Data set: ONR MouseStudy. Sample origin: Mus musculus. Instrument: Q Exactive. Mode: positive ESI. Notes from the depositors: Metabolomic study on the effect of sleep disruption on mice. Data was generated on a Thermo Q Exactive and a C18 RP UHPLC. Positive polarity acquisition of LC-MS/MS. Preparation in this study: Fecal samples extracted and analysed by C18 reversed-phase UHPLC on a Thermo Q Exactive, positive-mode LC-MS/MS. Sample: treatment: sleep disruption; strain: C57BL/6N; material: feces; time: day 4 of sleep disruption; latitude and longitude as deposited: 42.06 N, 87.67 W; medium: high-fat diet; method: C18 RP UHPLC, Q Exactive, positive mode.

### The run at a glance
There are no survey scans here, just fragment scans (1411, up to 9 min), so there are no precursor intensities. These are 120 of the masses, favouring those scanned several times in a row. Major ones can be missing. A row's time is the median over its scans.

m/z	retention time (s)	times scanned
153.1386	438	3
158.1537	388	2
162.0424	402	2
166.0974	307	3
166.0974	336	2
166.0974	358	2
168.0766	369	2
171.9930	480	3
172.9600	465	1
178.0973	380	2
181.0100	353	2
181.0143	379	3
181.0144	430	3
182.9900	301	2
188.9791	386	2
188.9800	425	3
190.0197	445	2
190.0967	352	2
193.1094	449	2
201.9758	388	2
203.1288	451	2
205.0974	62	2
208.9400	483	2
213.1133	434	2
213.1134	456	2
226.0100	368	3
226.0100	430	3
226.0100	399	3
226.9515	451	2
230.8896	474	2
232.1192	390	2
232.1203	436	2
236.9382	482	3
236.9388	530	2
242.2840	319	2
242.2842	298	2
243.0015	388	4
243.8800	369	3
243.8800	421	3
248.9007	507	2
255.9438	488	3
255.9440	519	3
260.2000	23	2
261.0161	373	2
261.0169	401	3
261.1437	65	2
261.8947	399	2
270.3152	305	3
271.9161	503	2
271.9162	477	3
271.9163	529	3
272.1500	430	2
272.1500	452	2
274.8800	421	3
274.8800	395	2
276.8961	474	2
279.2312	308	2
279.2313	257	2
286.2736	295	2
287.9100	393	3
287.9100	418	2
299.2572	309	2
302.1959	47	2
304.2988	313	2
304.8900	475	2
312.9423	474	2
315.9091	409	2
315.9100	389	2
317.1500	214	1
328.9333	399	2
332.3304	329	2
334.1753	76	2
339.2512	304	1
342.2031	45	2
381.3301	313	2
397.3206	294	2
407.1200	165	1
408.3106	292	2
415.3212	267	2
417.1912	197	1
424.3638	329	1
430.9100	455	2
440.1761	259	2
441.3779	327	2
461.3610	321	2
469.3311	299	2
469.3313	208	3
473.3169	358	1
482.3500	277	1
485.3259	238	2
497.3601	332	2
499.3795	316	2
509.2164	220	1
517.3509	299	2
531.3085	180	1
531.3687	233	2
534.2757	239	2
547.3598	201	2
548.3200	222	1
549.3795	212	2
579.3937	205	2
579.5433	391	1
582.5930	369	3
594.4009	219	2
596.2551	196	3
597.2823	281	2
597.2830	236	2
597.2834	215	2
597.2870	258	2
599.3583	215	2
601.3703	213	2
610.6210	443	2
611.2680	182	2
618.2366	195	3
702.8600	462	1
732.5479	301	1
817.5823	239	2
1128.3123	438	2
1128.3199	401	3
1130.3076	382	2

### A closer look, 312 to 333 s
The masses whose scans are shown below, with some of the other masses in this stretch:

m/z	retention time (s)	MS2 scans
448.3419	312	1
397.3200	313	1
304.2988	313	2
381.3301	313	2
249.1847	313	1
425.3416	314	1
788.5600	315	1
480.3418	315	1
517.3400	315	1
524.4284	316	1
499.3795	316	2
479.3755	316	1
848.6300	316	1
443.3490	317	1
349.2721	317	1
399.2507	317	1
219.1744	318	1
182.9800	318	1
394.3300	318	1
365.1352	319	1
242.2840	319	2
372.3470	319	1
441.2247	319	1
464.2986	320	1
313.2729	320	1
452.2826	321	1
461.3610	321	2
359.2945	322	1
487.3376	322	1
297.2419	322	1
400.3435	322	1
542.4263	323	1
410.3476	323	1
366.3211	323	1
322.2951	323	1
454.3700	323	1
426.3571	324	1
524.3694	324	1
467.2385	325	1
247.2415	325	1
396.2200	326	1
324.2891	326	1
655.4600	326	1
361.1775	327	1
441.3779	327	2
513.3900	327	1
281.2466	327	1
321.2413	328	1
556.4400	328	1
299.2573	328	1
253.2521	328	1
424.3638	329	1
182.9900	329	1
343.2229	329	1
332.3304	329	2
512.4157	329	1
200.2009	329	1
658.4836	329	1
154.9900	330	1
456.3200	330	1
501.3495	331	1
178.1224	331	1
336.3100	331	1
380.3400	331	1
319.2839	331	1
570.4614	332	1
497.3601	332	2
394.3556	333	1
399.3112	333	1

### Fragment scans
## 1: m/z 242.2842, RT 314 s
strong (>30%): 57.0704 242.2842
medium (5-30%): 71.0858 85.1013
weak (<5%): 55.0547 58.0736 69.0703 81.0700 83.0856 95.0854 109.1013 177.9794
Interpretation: Composition C16H36N+; not identified further. Class: Organonitrogen compounds.
Assigned peaks:
  242.2842 precursor
  85.1013 C6H13+
  83.0856 C6H11+
  71.0858 C5H11+
  69.0703 C5H9+
  57.0704 C4H9+
  55.0547 C4H7+

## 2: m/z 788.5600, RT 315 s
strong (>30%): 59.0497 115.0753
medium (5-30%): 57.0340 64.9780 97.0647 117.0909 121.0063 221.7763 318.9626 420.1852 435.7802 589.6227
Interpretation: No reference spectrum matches. No confident formula. Low-mass fragments fit 59.0497 C3H7O+, 57.0340 C3H5O+.

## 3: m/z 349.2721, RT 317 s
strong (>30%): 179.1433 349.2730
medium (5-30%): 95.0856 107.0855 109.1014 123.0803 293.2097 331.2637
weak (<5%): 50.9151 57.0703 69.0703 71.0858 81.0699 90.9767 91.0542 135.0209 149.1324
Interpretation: Best ion formula, uncertain: C22H37O3+.
Assigned peaks:
  349.2730 precursor
  331.2637 C22H35O2+
  293.2097 C18H29O3+
  179.1433 C12H19O+
  149.1324 C11H17+
  123.0803 C8H11O+
  109.1014 C8H13+
  107.0855 C8H11+
  95.0856 C7H11+
  91.0542 C7H7+
  81.0699 C6H9+
  71.0858 C5H11+
  69.0703 C5H9+
  57.0703 C4H9+

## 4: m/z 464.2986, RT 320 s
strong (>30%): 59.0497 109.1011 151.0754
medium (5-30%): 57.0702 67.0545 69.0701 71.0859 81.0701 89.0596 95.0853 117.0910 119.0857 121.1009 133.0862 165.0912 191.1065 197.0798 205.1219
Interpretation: Best ion formula, uncertain: C26H42NO6+. This scan alone may not settle the call.
Assigned peaks:
  205.1219 C13H17O2+
  197.0798 C10H13O4+
  191.1065 C12H15O2+
  165.0912 C10H13O2+
  151.0754 C9H11O2+
  121.1009 C9H13+
  119.0857 C9H11+
  117.0910 C6H13O2+
  109.1011 C8H13+
  95.0853 C7H11+
  81.0701 C6H9+
  71.0859 C5H11+
  69.0701 C5H9+
  67.0545 C5H7+
  59.0497 C3H7O+
  57.0702 C4H9+

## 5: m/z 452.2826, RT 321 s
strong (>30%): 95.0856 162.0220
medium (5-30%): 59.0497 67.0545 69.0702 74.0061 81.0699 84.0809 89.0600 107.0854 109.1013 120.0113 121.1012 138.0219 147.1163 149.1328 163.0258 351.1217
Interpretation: Tentatively CC(=O)NC(CS(=O)CC=C(C)CCC=C(C)CCC=C(C)CCC=C(C)C)C(=O)O (C25H41NO4S, [M+H]+).
Assigned peaks:
  162.0220 C5H8NO3S+
  149.1328 C11H17+
  147.1163 C11H15+
  138.0219 C3H8NO3S+
  121.1012 C9H13+
  120.0113 C3H6NO2S+
  109.1013 C8H13+
  107.0854 C8H11+
  95.0856 C7H11+
  84.0809 C5H10N+
  81.0699 C6H9+
  74.0061 C2H4NS+
  69.0702 C5H9+
  67.0545 C5H7+
  59.0497 C3H7O+
Ranked candidates for C25H41NO4S [M+H]+:
  CC(=O)NC(CS(=O)CC=C(C)CCC=C(C)CCC=C(C)CCC=C(C)C)C(=O)O, p=0.51
  something else, p=0.49

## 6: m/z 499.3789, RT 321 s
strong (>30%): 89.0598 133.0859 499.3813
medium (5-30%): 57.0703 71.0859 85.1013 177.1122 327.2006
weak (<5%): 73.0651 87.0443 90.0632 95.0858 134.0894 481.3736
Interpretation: Best ion formula, uncertain: C32H51O4+. This scan alone may not settle the call.
Assigned peaks:
  499.3813 precursor
  95.0858 C7H11+
  87.0443 C4H7O2+
  85.1013 C6H13+
  73.0651 C4H9O+
  71.0859 C5H11+
  57.0703 C4H9+

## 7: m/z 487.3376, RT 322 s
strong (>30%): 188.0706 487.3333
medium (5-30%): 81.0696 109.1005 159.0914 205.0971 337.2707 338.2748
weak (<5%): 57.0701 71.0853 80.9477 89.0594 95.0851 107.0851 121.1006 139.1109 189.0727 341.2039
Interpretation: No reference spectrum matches. No confident formula. Low-mass fragments fit 159.0914 C10H11N2+, 121.1006 C9H13+, 109.1005 C8H13+, 107.0851 C8H11+, 95.0851 C7H11+, 89.0594 C4H9O2+, 81.0696 C6H9+, 71.0853 C5H11+, 57.0701 C4H9+.

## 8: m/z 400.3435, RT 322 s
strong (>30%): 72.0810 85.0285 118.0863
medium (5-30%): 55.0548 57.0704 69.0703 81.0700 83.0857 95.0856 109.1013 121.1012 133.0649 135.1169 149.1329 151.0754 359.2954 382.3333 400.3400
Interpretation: Composition C23H46NO4+; not identified further.
Assigned peaks:
  400.3400 precursor
  382.3333 C23H44NO3+
  151.0754 C9H11O2+
  149.1329 C11H17+
  135.1169 C10H15+
  133.0649 C9H9O+
  121.1012 C9H13+
  118.0863 C5H12NO2+
  109.1013 C8H13+
  95.0856 C7H11+
  85.0285 C4H5O2+
  83.0857 C6H11+
  81.0700 C6H9+
  72.0810 C4H10N+
  69.0703 C5H9+
  57.0704 C4H9+
  55.0548 C4H7+

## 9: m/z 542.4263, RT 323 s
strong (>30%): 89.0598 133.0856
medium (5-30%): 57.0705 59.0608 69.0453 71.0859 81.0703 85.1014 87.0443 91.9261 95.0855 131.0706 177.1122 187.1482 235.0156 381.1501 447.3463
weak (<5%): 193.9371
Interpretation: Tentatively CCCCCCCCCCCOCCOCCOCCOCCOCCOCCOCCOCCO or a related isomer (C27H56O9, [M+NH4]+).
Assigned peaks:
  187.1482 C14H19+
  177.1122 C8H17O4+
  133.0856 C6H13O3+
  131.0706 C6H11O3+
  95.0855 C7H11+
  89.0598 C4H9O2+
  87.0443 C4H7O2+
  85.1014 C6H13+
  81.0703 C6H9+
  71.0859 C5H11+
  57.0705 C4H9+

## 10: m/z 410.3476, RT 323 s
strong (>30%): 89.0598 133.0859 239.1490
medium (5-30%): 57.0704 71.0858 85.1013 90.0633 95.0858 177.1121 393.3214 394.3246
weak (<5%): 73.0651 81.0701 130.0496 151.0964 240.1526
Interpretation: Tentatively 2-[2-[2-[2-(2-undecoxyethoxy)ethoxy]ethoxy]ethoxy]ethanol, CCCCCCCCCCCOCCOCCOCCOCCOCCO or a related isomer (C21H44O6, [M+NH4]+).
Assigned peaks:
  393.3214 C21H45O6+
  239.1490 C10H23O6+
  151.0964 C6H15O4+
  95.0858 C7H11+
  85.1013 C6H13+
  81.0701 C6H9+
  73.0651 C4H9O+
  71.0858 C5H11+
  57.0704 C4H9+

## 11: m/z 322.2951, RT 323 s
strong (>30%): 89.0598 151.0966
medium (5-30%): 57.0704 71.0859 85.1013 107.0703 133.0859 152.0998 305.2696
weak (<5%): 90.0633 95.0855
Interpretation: [M+NH4]+ of C17H36O4; probably 2-[2-(2-undecoxyethoxy)ethoxy]ethanol, CCCCCCCCCCCOCCOCCOCCO or a near isomer.
Assigned peaks:
  305.2696 C17H37O4+
  151.0966 C6H15O4+
  107.0703 C4H11O3+
  95.0855 C7H11+
  85.1013 C6H13+
  71.0859 C5H11+
  57.0704 C4H9+

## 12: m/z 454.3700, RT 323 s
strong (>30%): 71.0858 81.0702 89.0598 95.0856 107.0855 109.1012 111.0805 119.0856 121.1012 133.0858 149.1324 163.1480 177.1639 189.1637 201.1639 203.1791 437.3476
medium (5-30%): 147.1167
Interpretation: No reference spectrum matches. No confident formula. Low-mass fragments fit 163.1480 C12H19+, 149.1324 C11H17+, 147.1167 C11H15+, 121.1012 C9H13+, 119.0856 C9H11+, 109.1012 C8H13+, 107.0855 C8H11+, 95.0856 C7H11+, 89.0598 C4H9O2+, 81.0702 C6H9+, 71.0858 C5H11+.

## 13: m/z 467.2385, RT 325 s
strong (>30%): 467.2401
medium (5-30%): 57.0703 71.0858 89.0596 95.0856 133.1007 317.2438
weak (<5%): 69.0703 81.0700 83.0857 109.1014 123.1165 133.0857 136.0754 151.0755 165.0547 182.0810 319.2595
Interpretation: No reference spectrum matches. Ranked ion formulas (unconfirmed): C23H35N2O8+, score 0.19. Low-mass fragments fit 133.1007 C10H13+, 123.1165 C9H15+, 109.1014 C8H13+, 95.0856 C7H11+, 89.0596 C4H9O2+, 83.0857 C6H11+, 81.0700 C6H9+, 71.0858 C5H11+, 69.0703 C5H9+, 57.0703 C4H9+.

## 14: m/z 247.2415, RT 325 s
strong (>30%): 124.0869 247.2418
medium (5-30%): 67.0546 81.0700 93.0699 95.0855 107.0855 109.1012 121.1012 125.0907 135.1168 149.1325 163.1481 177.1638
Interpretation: Composition C18H31+; not identified further. Some main peaks are unassigned, so the spectrum may be mixed.

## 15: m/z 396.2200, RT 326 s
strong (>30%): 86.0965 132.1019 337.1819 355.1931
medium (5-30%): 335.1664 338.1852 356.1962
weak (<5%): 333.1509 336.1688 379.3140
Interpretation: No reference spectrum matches. Ranked ion formulas (unconfirmed): C21H34NO4S+, score 0.80. If right, neutral C21H33NO4S, [M+H]+. Assuming C21H34NO4S+: fragment formulas: 355.1931 C19H31O4S+, 337.1819 C19H29O3S+, 335.1664 C19H27O3S+, 333.1509 C19H25O3S+, 132.1019 C6H14NO2+, 86.0965 C5H12N+.

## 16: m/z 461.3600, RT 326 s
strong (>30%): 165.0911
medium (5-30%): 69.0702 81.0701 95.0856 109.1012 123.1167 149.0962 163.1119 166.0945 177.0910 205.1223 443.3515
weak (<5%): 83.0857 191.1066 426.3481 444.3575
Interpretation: Tentatively 13'-carboxy-alpha-tocopherol, Cc1c(C)c2c(c(C)c1O)CCC(C)(CCCC(C)CCCC(C)CCCC(C)C(=O)O)O2 or a related isomer (C29H48O4, [M+H]+).
Assigned peaks:
  443.3515 C29H47O3+
  205.1223 C13H17O2+
  191.1066 C12H15O2+
  177.0910 C11H13O2+
  165.0911 C10H13O2+
  163.1119 C11H15O+
  149.0962 C10H13O+
  123.1167 C9H15+
  109.1012 C8H13+
  95.0856 C7H11+
  83.0857 C6H11+
  81.0701 C6H9+
  69.0702 C5H9+

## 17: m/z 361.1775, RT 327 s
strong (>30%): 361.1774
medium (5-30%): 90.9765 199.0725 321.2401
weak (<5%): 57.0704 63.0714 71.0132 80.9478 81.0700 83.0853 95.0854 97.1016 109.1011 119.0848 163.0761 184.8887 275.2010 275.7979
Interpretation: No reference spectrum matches. No confident formula. Low-mass fragments fit 109.1011 C8H13+, 97.1016 C7H13+, 95.0854 C7H11+, 83.0853 C6H11+, 81.0700 C6H9+, 71.0132 C3H3O2+, 57.0704 C4H9+.

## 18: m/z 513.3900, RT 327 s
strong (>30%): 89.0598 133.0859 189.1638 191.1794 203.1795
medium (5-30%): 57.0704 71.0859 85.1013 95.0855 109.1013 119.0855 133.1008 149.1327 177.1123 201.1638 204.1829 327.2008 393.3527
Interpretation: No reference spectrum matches. Ranked ion formulas (unconfirmed): C28H53N2O6+, score 0.36. Low-mass fragments fit 149.1327 C11H17+, 133.1008 C10H13+, 119.0855 C9H11+, 109.1013 C8H13+, 95.0855 C7H11+, 89.0598 C4H9O2+, 85.1013 C6H13+, 71.0859 C5H11+, 57.0704 C4H9+.

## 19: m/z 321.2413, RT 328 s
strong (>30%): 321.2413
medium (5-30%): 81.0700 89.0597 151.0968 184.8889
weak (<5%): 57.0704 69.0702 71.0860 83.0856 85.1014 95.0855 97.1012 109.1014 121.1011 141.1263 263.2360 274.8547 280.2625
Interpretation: Best ion formula, uncertain: C18H34NaO3+. Another ion of the same compound would help confirm this.
Assigned peaks:
  321.2413 precursor
  121.1011 C9H13+
  109.1014 C8H13+
  97.1012 C7H13+
  95.0855 C7H11+
  85.1014 C6H13+
  83.0856 C6H11+
  81.0700 C6H9+
  71.0860 C5H11+
  69.0702 C5H9+
  57.0704 C4H9+

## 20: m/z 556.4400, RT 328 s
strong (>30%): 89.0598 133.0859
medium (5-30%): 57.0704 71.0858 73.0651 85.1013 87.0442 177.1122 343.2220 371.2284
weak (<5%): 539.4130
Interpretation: [M+NH4]+ of C28H58O9; probably Octaethylene glycol monododecyl ether, CCCCCCCCCCCCOCCOCCOCCOCCOCCOCCOCCOCCO or a near isomer. Class: Organooxygen compounds.
Assigned peaks:
  539.4130 C28H59O9+
  371.2284 C16H35O9+
  177.1122 C8H17O4+
  133.0859 C6H13O3+
  89.0598 C4H9O2+
  87.0442 C4H7O2+
  85.1013 C6H13+
  73.0651 C4H9O+
  71.0858 C5H11+
  57.0704 C4H9+

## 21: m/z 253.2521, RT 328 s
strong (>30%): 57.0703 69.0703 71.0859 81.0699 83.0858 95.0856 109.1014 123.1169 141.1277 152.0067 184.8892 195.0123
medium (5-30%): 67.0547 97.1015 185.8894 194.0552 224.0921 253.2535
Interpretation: Composition C17H33O+; not identified further. This scan alone may not settle the call.
Assigned peaks:
  253.2535 precursor
  141.1277 C9H17O+
  123.1169 C9H15+
  109.1014 C8H13+
  97.1015 C7H13+
  95.0856 C7H11+
  83.0858 C6H11+
  81.0699 C6H9+
  71.0859 C5H11+
  69.0703 C5H9+
  67.0547 C5H7+
  57.0703 C4H9+

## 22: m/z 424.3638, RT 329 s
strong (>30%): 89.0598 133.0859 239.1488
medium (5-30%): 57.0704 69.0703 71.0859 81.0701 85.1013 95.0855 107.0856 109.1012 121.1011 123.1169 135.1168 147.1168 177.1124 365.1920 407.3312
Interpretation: Tentatively Laureth-5, CCCCCCCCCCCCOCCOCCOCCOCCOCCO or a related isomer (C22H46O6, [M+NH4]+). Class: Organooxygen compounds.
Assigned peaks:
  239.1488 C10H23O6+
  147.1168 C11H15+
  135.1168 C10H15+
  123.1169 C9H15+
  121.1011 C9H13+
  109.1012 C8H13+
  107.0856 C8H11+
  95.0855 C7H11+
  85.1013 C6H13+
  81.0701 C6H9+
  71.0859 C5H11+
  69.0703 C5H9+
  57.0704 C4H9+

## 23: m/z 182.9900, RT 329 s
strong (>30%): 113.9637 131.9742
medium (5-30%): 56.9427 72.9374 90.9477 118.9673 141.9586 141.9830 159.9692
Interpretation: Likely inorganic or metal-containing ion.

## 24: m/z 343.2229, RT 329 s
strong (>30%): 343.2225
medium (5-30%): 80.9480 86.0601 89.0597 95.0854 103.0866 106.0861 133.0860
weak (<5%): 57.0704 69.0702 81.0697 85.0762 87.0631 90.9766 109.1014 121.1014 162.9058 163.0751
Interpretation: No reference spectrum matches. Ranked ion formulas (unconfirmed): C17H31N2O5+, score 0.24. Low-mass fragments fit 121.1014 C9H13+, 109.1014 C8H13+, 106.0861 C4H12NO2+, 103.0866 C4H11N2O+, 95.0854 C7H11+, 89.0597 C4H9O2+, 86.0601 C4H8NO+, 85.0762 C4H9N2+, 81.0697 C6H9+, 69.0702 C5H9+, 57.0704 C4H9+.

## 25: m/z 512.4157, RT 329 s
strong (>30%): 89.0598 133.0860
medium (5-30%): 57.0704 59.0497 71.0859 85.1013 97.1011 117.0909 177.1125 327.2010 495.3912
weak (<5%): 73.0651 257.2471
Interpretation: Tentatively Dodecylheptaglycol, CCCCCCCCCCCCOCCOCCOCCOCCOCCOCCOCCO or a related isomer (C26H54O8, [M+NH4]+).
Assigned peaks:
  495.3912 C26H55O8+
  327.2010 C14H31O8+
  257.2471 C16H33O2+
  177.1125 C8H17O4+
  133.0860 C6H13O3+
  117.0909 C6H13O2+
  97.1011 C7H13+
  89.0598 C4H9O2+
  85.1013 C6H13+
  73.0651 C4H9O+
  71.0859 C5H11+
  59.0497 C3H7O+
  57.0704 C4H9+

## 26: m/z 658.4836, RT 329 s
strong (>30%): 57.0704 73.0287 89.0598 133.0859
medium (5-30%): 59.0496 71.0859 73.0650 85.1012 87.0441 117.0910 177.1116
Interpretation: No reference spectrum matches. No confident formula. Low-mass fragments fit 89.0598 C4H9O2+, 87.0441 C4H7O2+, 85.1012 C6H13+, 73.0287 C3H5O2+, 71.0859 C5H11+, 59.0496 C3H7O+, 57.0704 C4H9+.

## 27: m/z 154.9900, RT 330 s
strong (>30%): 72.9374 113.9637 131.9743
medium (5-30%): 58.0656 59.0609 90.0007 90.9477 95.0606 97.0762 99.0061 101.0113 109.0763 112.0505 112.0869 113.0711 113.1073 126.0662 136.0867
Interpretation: Likely iron adduct ion: FeC4H7N2O+.

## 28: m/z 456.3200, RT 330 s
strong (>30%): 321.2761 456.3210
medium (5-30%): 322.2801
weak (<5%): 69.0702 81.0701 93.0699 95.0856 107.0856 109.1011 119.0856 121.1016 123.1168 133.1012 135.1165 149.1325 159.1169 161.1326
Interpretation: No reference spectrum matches. No confident formula. Low-mass fragments fit 135.1165 C10H15+, 133.1012 C10H13+, 123.1168 C9H15+, 121.1016 C9H13+, 109.1011 C8H13+, 107.0856 C8H11+, 95.0856 C7H11+, 93.0699 C7H9+, 81.0701 C6H9+.

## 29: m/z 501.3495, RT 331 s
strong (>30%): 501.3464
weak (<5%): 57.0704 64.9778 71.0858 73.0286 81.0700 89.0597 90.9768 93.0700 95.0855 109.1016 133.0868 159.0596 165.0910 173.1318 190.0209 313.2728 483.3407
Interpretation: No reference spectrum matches. No confident formula. Precursor loses H2O to 483.3407. Low-mass fragments fit 133.0868 C6H13O3+, 109.1016 C8H13+, 95.0855 C7H11+, 93.0700 C7H9+, 89.0597 C4H9O2+, 81.0700 C6H9+, 73.0286 C3H5O2+, 71.0858 C5H11+, 57.0704 C4H9+.

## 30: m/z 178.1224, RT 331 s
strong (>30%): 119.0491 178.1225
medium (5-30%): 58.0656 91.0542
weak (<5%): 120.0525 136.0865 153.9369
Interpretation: Composition C11H16NO+; not identified further. This scan alone may not settle the call.
Assigned peaks:
  178.1225 precursor
  119.0491 C8H7O+
  91.0542 C7H7+
  58.0656 C3H8N+
Ranked candidates for C11H16NO [M]+:
  (2-formylphenyl)methyl-trimethylazanium, C[N+](C)(C)Cc1ccccc1C=O, p=0.07
  (3-formylphenyl)methyl-trimethylazanium, C[N+](C)(C)Cc1cccc(C=O)c1, p=0.04
  something else, p=0.89

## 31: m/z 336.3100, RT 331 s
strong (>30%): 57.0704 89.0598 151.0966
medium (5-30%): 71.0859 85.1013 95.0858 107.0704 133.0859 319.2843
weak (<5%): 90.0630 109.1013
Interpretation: [M+NH4]+ of C18H38O4; probably Triethylene Glycol Monododecyl Ether, CCCCCCCCCCCCOCCOCCOCCO or a near isomer. Class: Organooxygen compounds.
Assigned peaks:
  319.2843 C18H39O4+
  151.0966 C6H15O4+
  109.1013 C8H13+
  107.0704 C4H11O3+
  95.0858 C7H11+
  85.1013 C6H13+
  71.0859 C5H11+
  57.0704 C4H9+

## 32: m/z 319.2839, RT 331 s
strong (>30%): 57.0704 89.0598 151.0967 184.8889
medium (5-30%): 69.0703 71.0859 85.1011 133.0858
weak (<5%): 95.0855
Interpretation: Appears at about the same time as scan 31, and together they fit one molecule, C18H38O4, as [M+NH4]+ there and [M+H]+ here. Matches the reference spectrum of Triethylene Glycol Monododecyl Ether. Formula C18H38O4, ion [M+H]+, structure CCCCCCCCCCCCOCCOCCOCCO. Chain, branch and double-bond positions are not determined.
Assigned peaks:
  151.0967 C6H15O4+
  85.1011 C6H13+
  71.0859 C5H11+
  57.0704 C4H9+

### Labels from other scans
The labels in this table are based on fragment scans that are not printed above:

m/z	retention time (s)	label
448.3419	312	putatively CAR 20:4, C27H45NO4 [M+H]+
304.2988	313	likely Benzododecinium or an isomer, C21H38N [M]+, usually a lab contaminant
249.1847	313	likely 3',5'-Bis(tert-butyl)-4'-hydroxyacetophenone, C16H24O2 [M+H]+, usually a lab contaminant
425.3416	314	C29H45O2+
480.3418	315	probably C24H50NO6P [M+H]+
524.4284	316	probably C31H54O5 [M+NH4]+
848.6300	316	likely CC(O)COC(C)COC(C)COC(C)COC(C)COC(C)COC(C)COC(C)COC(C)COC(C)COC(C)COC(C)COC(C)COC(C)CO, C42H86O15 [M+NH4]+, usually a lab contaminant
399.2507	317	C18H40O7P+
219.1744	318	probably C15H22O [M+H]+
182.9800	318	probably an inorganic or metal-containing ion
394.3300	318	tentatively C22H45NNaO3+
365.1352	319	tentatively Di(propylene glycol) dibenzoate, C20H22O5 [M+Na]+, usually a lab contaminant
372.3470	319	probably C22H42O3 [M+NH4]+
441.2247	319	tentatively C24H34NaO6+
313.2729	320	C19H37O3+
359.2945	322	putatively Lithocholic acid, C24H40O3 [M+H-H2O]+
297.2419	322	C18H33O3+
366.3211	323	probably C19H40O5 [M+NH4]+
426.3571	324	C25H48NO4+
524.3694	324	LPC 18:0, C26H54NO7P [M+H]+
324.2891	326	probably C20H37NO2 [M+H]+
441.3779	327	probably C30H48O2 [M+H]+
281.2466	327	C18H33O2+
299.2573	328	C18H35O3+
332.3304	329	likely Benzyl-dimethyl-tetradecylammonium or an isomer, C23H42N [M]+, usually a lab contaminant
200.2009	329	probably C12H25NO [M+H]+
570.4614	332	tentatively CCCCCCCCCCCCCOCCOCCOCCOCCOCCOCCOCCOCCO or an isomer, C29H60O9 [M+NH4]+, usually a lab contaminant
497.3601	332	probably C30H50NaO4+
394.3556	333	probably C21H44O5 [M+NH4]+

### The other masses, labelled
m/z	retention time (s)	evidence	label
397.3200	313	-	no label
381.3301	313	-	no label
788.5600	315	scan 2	no label
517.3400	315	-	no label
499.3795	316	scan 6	tentatively C32H51O4+
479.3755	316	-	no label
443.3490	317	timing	probably [M+H-H2O]+ of the molecule that gives 461.3610 (tentatively 13'-carboxy-alpha-tocopherol or an isomer)
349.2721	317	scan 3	tentatively C22H37O3+
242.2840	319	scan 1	C16H36N+
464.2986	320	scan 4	tentatively C26H42NO6+
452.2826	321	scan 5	tentatively CC(=O)NC(CS(=O)CC=C(C)CCC=C(C)CCC=C(C)CCC=C(C)C)C(=O)O, C25H41NO4S [M+H]+
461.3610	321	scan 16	tentatively 13'-carboxy-alpha-tocopherol or an isomer, C29H48O4 [M+H]+
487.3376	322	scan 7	no label
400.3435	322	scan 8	C23H46NO4+
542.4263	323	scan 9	tentatively CCCCCCCCCCCOCCOCCOCCOCCOCCOCCOCCOCCO or an isomer, C27H56O9 [M+NH4]+, usually a lab contaminant
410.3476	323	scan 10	tentatively 2-[2-[2-[2-(2-undecoxyethoxy)ethoxy]ethoxy]ethoxy]ethanol or an isomer, C21H44O6 [M+NH4]+, usually a lab contaminant
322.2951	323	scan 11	likely 2-[2-(2-undecoxyethoxy)ethoxy]ethanol or an isomer, C17H36O4 [M+NH4]+, usually a lab contaminant
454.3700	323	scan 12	no label
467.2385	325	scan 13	no label
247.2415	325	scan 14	probably C18H31+ (the spectrum may be mixed)
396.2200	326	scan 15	no label
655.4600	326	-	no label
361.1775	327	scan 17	no label
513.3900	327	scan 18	no label
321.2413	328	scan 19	tentatively C18H34NaO3+
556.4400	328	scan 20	likely Octaethylene glycol monododecyl ether or an isomer, C28H58O9 [M+NH4]+, usually a lab contaminant
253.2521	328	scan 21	probably C17H33O+
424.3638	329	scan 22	tentatively Laureth-5 or an isomer, C22H46O6 [M+NH4]+, usually a lab contaminant
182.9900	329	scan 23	probably an inorganic or metal-containing ion
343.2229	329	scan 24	no label
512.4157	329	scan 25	tentatively Dodecylheptaglycol or an isomer, C26H54O8 [M+NH4]+, usually a lab contaminant
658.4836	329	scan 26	no label
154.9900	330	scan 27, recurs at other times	probably an iron adduct ion (perhaps background, or a peak's tail)
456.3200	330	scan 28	no label
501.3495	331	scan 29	no label
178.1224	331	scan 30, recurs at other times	probably C11H16NO+ (perhaps background, or a peak's tail)
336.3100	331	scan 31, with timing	probably [M+NH4]+ of the molecule that gives 319.2839 (putatively Triethylene Glycol Monododecyl Ether or an isomer), usually a lab contaminant
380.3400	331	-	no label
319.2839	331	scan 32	putatively Triethylene Glycol Monododecyl Ether or an isomer, C18H38O4 [M+H]+, usually a lab contaminant
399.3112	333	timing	probably [M+Na]+ of the molecule that gives 394.3556 (C21H44O5)

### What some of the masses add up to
- At 321 s, 2 masses probably come from one molecule, tentatively 13'-carboxy-alpha-tocopherol or an isomer (C29H48O4): 461.3610 [M+H]+ and 443.3490 [M+H-H2O]+.
- At 331 s, 2 masses probably come from one molecule, putatively Triethylene Glycol Monododecyl Ether or an isomer (C18H38O4), usually a lab contaminant: 319.2839 [M+H]+ and 336.3100 [M+NH4]+.
- At 333 s, 2 masses probably come from one molecule, C21H44O5: 394.3556 [M+NH4]+ and 399.3112 [M+Na]+.